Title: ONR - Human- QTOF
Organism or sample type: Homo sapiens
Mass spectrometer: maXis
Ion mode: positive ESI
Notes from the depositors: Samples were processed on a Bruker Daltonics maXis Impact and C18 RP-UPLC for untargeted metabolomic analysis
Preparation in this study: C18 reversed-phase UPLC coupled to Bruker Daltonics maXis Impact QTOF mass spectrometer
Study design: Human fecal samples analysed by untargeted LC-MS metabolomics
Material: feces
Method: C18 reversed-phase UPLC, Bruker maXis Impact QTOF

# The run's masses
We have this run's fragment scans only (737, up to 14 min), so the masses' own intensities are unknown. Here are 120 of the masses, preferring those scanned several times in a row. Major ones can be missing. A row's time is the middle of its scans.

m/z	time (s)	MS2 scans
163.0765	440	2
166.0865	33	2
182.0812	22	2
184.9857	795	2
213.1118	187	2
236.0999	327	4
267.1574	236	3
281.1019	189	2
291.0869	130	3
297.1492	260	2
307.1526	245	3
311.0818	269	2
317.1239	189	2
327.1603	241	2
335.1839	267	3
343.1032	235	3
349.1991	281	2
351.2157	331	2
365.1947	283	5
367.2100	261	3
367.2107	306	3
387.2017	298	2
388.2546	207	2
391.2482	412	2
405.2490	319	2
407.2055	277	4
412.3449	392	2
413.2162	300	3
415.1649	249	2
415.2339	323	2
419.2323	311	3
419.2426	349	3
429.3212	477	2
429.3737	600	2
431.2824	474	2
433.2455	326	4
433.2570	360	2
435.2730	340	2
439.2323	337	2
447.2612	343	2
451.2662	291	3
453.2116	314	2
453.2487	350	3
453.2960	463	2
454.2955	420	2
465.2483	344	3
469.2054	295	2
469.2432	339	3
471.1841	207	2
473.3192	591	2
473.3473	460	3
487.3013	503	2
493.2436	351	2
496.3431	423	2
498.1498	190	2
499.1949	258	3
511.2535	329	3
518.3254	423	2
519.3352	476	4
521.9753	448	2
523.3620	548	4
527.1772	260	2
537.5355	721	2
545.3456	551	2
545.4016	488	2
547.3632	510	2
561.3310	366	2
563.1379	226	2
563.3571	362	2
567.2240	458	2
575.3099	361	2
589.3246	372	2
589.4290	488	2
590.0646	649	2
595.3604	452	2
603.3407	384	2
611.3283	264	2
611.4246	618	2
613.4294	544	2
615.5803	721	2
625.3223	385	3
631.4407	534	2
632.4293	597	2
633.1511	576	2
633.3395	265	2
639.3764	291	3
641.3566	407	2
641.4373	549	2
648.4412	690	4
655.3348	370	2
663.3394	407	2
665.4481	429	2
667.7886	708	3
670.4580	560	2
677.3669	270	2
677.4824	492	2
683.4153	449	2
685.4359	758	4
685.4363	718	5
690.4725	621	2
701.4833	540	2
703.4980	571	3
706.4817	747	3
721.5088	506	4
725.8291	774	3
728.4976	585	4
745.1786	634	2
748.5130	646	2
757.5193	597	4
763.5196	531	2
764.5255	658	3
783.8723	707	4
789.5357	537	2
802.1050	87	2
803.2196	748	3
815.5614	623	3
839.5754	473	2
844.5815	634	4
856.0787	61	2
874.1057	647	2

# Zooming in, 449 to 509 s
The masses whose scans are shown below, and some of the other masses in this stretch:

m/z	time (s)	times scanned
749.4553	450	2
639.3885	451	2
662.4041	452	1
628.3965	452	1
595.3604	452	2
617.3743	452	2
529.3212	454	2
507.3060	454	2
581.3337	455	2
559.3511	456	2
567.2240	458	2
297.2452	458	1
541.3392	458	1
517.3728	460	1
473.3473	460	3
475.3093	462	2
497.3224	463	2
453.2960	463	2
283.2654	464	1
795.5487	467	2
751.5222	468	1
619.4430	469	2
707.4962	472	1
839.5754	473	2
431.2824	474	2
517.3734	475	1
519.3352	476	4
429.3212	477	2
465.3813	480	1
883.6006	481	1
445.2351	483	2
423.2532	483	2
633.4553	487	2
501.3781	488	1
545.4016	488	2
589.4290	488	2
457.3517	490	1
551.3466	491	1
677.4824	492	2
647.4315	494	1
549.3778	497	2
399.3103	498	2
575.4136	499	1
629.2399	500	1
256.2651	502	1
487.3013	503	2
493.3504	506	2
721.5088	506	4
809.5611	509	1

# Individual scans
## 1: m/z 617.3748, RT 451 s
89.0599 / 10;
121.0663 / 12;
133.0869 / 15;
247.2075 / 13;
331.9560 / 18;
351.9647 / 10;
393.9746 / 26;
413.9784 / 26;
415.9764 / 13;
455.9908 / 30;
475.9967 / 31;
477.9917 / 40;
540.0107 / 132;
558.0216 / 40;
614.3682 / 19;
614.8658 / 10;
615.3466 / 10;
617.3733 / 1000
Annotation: Low-mass fragments fit 133.0869 C6H13O3+, 121.0663 C8H9O+, 89.0599 C4H9O2+. Formula: undetermined. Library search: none.

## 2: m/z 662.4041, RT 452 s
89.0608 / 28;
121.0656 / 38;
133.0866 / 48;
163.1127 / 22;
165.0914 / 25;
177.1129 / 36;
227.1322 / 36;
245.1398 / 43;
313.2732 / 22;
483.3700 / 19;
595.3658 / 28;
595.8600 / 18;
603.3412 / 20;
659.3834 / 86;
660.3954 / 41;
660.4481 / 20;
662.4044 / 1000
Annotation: Low-mass fragments fit 163.1127 C11H15O+, 89.0608 C4H9O2+. Commonly read as 89.0608 (polyethylene glycol unit), though other structures fit. Formula: undetermined. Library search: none.

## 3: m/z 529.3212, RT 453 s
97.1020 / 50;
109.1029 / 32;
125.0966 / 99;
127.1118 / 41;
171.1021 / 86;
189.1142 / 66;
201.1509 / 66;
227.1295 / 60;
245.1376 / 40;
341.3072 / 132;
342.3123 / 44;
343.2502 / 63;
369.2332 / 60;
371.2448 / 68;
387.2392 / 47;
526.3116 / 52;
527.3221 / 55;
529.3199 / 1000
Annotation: Low-mass fragments fit 97.1020 C7H13+. Formula: undetermined. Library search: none.

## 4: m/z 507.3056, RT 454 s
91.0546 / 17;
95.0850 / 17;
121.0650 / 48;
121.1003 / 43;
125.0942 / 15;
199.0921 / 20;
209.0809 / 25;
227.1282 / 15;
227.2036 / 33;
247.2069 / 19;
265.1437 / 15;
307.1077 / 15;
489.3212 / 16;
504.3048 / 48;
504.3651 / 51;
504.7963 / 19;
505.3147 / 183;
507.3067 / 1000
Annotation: Low-mass fragments fit 91.0546 C7H7+. Formula: undetermined. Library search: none.

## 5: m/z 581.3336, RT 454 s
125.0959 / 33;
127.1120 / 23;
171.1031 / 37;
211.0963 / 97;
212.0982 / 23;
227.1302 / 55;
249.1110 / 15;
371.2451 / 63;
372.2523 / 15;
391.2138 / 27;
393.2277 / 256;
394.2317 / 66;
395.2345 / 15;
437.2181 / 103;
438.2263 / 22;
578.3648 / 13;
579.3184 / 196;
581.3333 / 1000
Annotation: Tentative composition C29H50NaO10+.

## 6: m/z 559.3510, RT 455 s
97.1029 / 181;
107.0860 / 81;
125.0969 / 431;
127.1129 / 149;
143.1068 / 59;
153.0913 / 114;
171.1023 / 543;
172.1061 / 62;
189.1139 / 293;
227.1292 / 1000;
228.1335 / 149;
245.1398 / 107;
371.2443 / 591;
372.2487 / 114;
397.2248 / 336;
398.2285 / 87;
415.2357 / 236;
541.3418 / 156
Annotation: Precursor loses H2O to 541.3418. Peaks explained: 371.2443 C20H35O6+, 227.1292 C12H19O4+. Tentative composition C29H51O10+.

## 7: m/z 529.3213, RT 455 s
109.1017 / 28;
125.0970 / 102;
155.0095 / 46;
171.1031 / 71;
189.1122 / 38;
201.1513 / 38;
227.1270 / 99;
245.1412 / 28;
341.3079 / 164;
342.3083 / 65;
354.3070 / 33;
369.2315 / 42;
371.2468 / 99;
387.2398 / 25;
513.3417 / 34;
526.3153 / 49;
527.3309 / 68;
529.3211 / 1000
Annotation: Low-mass fragments fit 125.0970 C8H13O+, 109.1017 C8H13+. Formula: undetermined. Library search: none.

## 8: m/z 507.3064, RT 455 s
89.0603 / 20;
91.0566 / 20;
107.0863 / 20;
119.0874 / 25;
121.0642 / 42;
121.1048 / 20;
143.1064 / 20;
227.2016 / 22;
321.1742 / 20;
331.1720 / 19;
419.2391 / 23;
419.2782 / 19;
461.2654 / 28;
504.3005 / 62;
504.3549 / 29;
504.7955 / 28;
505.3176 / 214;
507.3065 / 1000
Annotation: Precursor loses C2H6O to 461.2654. Low-mass fragments fit 107.0863 C8H11+, 89.0603 C4H9O2+. Formula: undetermined. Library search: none.

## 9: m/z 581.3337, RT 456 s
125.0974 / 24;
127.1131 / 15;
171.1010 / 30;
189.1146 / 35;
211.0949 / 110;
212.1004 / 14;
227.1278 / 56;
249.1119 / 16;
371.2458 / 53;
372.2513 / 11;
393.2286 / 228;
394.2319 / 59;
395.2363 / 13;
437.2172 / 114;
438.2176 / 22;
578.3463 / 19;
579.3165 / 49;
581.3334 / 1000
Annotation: Tentative composition C29H50NaO10+.

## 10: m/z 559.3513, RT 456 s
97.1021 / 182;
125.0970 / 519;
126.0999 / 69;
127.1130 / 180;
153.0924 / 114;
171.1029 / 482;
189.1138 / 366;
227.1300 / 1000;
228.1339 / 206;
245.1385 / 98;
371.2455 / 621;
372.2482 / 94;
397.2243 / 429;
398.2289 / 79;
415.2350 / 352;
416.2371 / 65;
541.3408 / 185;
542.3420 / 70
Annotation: Precursor loses H2O to 541.3408. Assigned ions: 371.2455 C20H35O6+, 227.1300 C12H19O4+, 171.1029 C9H15O3+, 125.0970 C8H13O+. Tentative composition C29H51O10+.

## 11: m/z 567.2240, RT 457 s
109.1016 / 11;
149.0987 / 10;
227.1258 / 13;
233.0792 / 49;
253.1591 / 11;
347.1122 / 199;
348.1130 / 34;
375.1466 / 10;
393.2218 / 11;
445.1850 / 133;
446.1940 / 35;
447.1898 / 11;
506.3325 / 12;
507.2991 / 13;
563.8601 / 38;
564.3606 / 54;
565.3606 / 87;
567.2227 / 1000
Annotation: Likely formula C29H36O10 ([M+Na]+, ion C29H36NaO10+). This scan alone may not settle the call. Confidence 0.71.

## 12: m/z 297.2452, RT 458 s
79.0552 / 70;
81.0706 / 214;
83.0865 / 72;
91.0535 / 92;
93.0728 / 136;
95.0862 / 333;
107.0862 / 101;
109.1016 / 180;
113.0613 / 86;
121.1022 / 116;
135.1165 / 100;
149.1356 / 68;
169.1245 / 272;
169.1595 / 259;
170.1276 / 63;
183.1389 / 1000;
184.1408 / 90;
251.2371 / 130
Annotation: Fragment formulas: 183.1389 C11H19O2+, 169.1595 C11H21O+, 95.0862 C7H11+. Tentative composition C18H33O3+. Confidence 0.80.

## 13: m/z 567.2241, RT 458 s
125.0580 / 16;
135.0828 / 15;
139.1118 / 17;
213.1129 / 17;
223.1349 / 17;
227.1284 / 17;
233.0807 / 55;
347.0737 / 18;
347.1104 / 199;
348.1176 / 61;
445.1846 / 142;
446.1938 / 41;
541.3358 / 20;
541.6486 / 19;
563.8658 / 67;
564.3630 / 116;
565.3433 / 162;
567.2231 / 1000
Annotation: Tentative composition C29H36NaO10+. This scan alone may not settle the call. Confidence 0.69.

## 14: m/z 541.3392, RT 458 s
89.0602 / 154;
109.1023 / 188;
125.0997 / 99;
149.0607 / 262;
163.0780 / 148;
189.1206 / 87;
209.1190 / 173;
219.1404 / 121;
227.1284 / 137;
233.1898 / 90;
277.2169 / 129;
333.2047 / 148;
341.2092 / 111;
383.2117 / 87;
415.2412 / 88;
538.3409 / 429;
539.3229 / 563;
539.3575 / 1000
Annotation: Low-mass fragments fit 109.1023 C8H13+, 89.0602 C4H9O2+. Commonly read as 89.0602 (polyethylene glycol unit), though other structures fit. Formula: undetermined. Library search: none.

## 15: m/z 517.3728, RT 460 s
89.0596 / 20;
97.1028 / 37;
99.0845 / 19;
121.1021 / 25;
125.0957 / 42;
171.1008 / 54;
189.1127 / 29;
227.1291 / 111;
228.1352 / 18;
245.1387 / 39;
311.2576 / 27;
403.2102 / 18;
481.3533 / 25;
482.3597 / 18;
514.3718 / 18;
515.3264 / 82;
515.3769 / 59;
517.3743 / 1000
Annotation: Precursor loses 2 H2O to 481.3533. Low-mass fragments fit 121.1021 C9H13+, 89.0596 C4H9O2+. Commonly read as 89.0596 (polyethylene glycol unit), though other structures fit. Formula: undetermined. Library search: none.

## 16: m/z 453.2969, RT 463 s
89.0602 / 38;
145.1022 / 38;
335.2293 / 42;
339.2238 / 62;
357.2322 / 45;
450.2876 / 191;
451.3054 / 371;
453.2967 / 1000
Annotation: Tentative composition C27H42NaO4+.

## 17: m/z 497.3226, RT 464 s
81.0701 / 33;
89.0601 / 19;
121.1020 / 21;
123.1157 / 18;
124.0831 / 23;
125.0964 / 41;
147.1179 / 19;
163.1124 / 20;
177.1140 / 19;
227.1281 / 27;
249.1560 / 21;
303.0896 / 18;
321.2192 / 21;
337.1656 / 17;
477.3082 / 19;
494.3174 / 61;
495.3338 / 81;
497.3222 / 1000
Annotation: Low-mass fragments fit 147.1179 C11H15+, 121.1020 C9H13+, 89.0601 C4H9O2+, 81.0701 C6H9+. Commonly read as 89.0601 (polyethylene glycol unit), though other structures fit. Formula: undetermined. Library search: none.

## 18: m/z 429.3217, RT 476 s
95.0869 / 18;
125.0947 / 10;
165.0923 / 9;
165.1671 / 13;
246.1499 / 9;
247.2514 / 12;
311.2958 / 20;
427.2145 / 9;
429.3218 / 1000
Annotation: Tentative composition C24H45O6+.

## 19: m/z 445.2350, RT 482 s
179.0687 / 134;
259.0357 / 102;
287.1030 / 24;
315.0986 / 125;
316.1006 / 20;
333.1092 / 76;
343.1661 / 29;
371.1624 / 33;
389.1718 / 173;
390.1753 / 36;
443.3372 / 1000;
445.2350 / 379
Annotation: Precursor loses C4H8 to 389.1718. Tentative composition C20H39NaO7P+.

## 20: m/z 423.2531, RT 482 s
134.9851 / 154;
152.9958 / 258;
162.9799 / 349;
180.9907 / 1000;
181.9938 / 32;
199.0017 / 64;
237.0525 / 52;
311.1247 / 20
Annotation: Tentatively dibutyl 2-dibutoxyphosphorylbutanedioate, CCCCOC(=O)CC(C(=O)OCCCC)P(=O)(OCCCC)OCCCC (C20H39O7P, [M+H]+). This scan alone may not settle the call. Confidence 0.54.
Candidates for C20H39O7P [M+H]+, with the chance of each:
0.54 dibutyl 2-dibutoxyphosphorylbutanedioate, CCCCOC(=O)CC(C(=O)OCCCC)P(=O)(OCCCC)OCCCC
0.46 none of these

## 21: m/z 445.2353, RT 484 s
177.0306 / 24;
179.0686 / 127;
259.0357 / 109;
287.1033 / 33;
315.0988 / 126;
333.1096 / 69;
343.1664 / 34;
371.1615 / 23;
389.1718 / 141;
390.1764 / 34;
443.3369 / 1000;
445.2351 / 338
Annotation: Elutes with scan 20, and together they fit one molecule, C20H39O7P, as [M+H]+ there and [M+Na]+ here. The ion is then C20H39NaO7P+.

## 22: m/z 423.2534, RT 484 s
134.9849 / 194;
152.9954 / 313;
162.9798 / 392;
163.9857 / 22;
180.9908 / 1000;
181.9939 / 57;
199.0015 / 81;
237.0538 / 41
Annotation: Tentatively dibutyl 2-dibutoxyphosphorylbutanedioate, CCCCOC(=O)CC(C(=O)OCCCC)P(=O)(OCCCC)OCCCC (C20H39O7P, [M+H]+). This scan alone may not settle the call. Confidence 0.52.
Candidates for C20H39O7P [M+H]+, with the chance of each:
0.52 dibutyl 2-dibutoxyphosphorylbutanedioate, CCCCOC(=O)CC(C(=O)OCCCC)P(=O)(OCCCC)OCCCC
0.48 none of these

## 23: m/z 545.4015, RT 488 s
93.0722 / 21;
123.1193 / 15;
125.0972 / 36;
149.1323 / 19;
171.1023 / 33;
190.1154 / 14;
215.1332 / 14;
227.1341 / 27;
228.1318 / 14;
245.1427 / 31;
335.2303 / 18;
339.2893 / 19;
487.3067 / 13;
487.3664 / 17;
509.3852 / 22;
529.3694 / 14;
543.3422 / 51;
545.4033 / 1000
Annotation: Low-mass fragments fit 125.0972 C8H13O+. Formula: undetermined. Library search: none.

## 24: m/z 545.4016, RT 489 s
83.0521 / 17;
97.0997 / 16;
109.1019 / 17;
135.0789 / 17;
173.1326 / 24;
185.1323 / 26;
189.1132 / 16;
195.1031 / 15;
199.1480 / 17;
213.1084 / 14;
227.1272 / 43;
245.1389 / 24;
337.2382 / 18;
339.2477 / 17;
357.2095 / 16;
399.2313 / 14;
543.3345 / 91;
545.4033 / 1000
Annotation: Low-mass fragments fit 173.1326 C13H17+, 109.1019 C8H13+. Formula: undetermined. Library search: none.

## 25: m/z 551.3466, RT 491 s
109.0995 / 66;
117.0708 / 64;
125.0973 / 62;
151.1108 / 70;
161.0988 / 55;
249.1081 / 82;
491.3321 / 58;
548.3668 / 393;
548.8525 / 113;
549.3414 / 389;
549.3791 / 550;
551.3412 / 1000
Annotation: Low-mass fragments fit 125.0973 C8H13O+, 117.0708 C9H9+. Formula: undetermined. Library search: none.

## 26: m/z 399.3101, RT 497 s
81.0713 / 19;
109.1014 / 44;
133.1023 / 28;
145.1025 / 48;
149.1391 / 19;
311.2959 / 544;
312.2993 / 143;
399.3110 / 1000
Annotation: Low-mass fragments fit 145.1025 C11H13+, 133.1023 C10H13+, 109.1014 C8H13+. Ranked ion formulas (unconfirmed): C23H43O5+, score 0.60. The first would be C23H42O5 as [M+H]+. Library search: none.

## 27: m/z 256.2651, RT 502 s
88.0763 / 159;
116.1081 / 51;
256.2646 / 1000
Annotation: Likely formula C16H33NO ([M+H]+, ion C16H34NO+). This scan alone may not settle the call. Confidence 0.74.
Candidates for C16H33NO [M+H]+, with the chance of each:
0.22 Palmitamide, CCCCCCCCCCCCCCCC(N)=O
0.03 N-dodecylbutanamide, CCCCCCCCCCCCNC(=O)CCC
0.75 none of these

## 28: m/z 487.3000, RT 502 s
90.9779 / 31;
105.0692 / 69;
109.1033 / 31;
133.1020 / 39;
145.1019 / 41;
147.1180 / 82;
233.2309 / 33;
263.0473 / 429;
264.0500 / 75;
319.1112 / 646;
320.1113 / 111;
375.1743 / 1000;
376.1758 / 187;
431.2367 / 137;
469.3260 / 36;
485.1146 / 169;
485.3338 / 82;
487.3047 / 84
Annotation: Precursor loses C4H8 to 431.2367. Assigned product ions: 431.2367 C25H36O4P+, 375.1743 C21H28O4P+, 319.1112 C17H20O4P+, 263.0473 C13H12O4P+, 147.1180 C11H15+, 105.0692 C8H9+. Tentatively CC(C)(C)c1cc2c(c(C(C)(C)C)c1)OP(=O)(O)Oc1c(cc(C(C)(C)C)cc1C(C)(C)C)C2 (C29H43O4P, [M+H]+). Confidence 0.57.
Candidates for C29H43O4P [M+H]+, with the chance of each:
0.57 CC(C)(C)c1cc2c(c(C(C)(C)C)c1)OP(=O)(O)Oc1c(cc(C(C)(C)C)cc1C(C)(C)C)C2
0.43 none of these

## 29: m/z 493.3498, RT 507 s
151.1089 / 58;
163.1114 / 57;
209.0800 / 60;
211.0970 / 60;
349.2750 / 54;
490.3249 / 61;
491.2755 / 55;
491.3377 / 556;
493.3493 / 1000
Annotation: Ranked ion formulas (unconfirmed): C27H50NaO6+, score 0.17. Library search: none.

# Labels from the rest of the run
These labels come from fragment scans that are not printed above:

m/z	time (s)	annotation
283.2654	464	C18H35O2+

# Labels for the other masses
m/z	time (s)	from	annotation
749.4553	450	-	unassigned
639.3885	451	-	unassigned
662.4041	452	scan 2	unassigned
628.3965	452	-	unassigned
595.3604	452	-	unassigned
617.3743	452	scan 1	unassigned
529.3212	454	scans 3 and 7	unassigned
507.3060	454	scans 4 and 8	unassigned
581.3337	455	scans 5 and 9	tentatively C29H50NaO10+
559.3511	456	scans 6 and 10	tentatively C29H51O10+
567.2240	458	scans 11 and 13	probably C29H36O10 [M+Na]+
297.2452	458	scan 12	tentatively C18H33O3+
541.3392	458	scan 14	unassigned
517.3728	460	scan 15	unassigned
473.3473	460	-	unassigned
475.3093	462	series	likely a PEG-type polymer or detergent, in a series with steps of C2H4O
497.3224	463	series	likely a PEG-type polymer or detergent, in a series with steps of C2H4O
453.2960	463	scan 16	tentatively C27H42NaO4+, in a PEG-type series, so probably a contaminant
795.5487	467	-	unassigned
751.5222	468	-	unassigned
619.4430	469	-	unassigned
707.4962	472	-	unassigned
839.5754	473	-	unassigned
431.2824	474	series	likely a PEG-type polymer or detergent, in a series with steps of C2H4O
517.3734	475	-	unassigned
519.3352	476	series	likely a PEG-type polymer or detergent, in a series with steps of C2H4O
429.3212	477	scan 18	tentatively C24H45O6+
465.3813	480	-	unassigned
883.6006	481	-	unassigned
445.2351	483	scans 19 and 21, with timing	probably [M+Na]+ of the molecule that gives 423.2532 (tentatively dibutyl 2-dibutoxyphosphorylbutanedioate), usually a lab contaminant
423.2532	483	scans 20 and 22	tentatively dibutyl 2-dibutoxyphosphorylbutanedioate, C20H39O7P [M+H]+, usually a lab contaminant
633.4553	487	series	likely a PEG-type polymer or detergent, in a series with steps of C2H4O
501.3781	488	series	likely a PEG-type polymer or detergent, in a series with steps of C2H4O
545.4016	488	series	likely a PEG-type polymer or detergent, in a series with steps of C2H4O
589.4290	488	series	likely a PEG-type polymer or detergent, in a series with steps of C2H4O
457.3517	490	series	likely a PEG-type polymer or detergent, in a series with steps of C2H4O
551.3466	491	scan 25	unassigned
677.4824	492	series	likely a PEG-type polymer or detergent, in a series with steps of C2H4O
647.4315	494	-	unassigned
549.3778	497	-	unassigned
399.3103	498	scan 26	unassigned
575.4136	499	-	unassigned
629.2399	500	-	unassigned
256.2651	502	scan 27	probably C16H33NO [M+H]+
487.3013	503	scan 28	tentatively CC(C)(C)c1cc2c(c(C(C)(C)C)c1)OP(=O)(O)Oc1c(cc(C(C)(C)C)cc1C(C)(C)C)C2, C29H43O4P [M+H]+, usually a lab contaminant
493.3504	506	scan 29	unassigned
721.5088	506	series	likely a PEG-type polymer or detergent, in a series with steps of C2H4O
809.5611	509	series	likely a PEG-type polymer or detergent, in a series with steps of C2H4O

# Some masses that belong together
- At 483 s, 2 masses probably come from one molecule, tentatively dibutyl 2-dibutoxyphosphorylbutanedioate (C20H39O7P), usually a lab contaminant: 423.2532 [M+H]+ and 445.2351 [M+Na]+.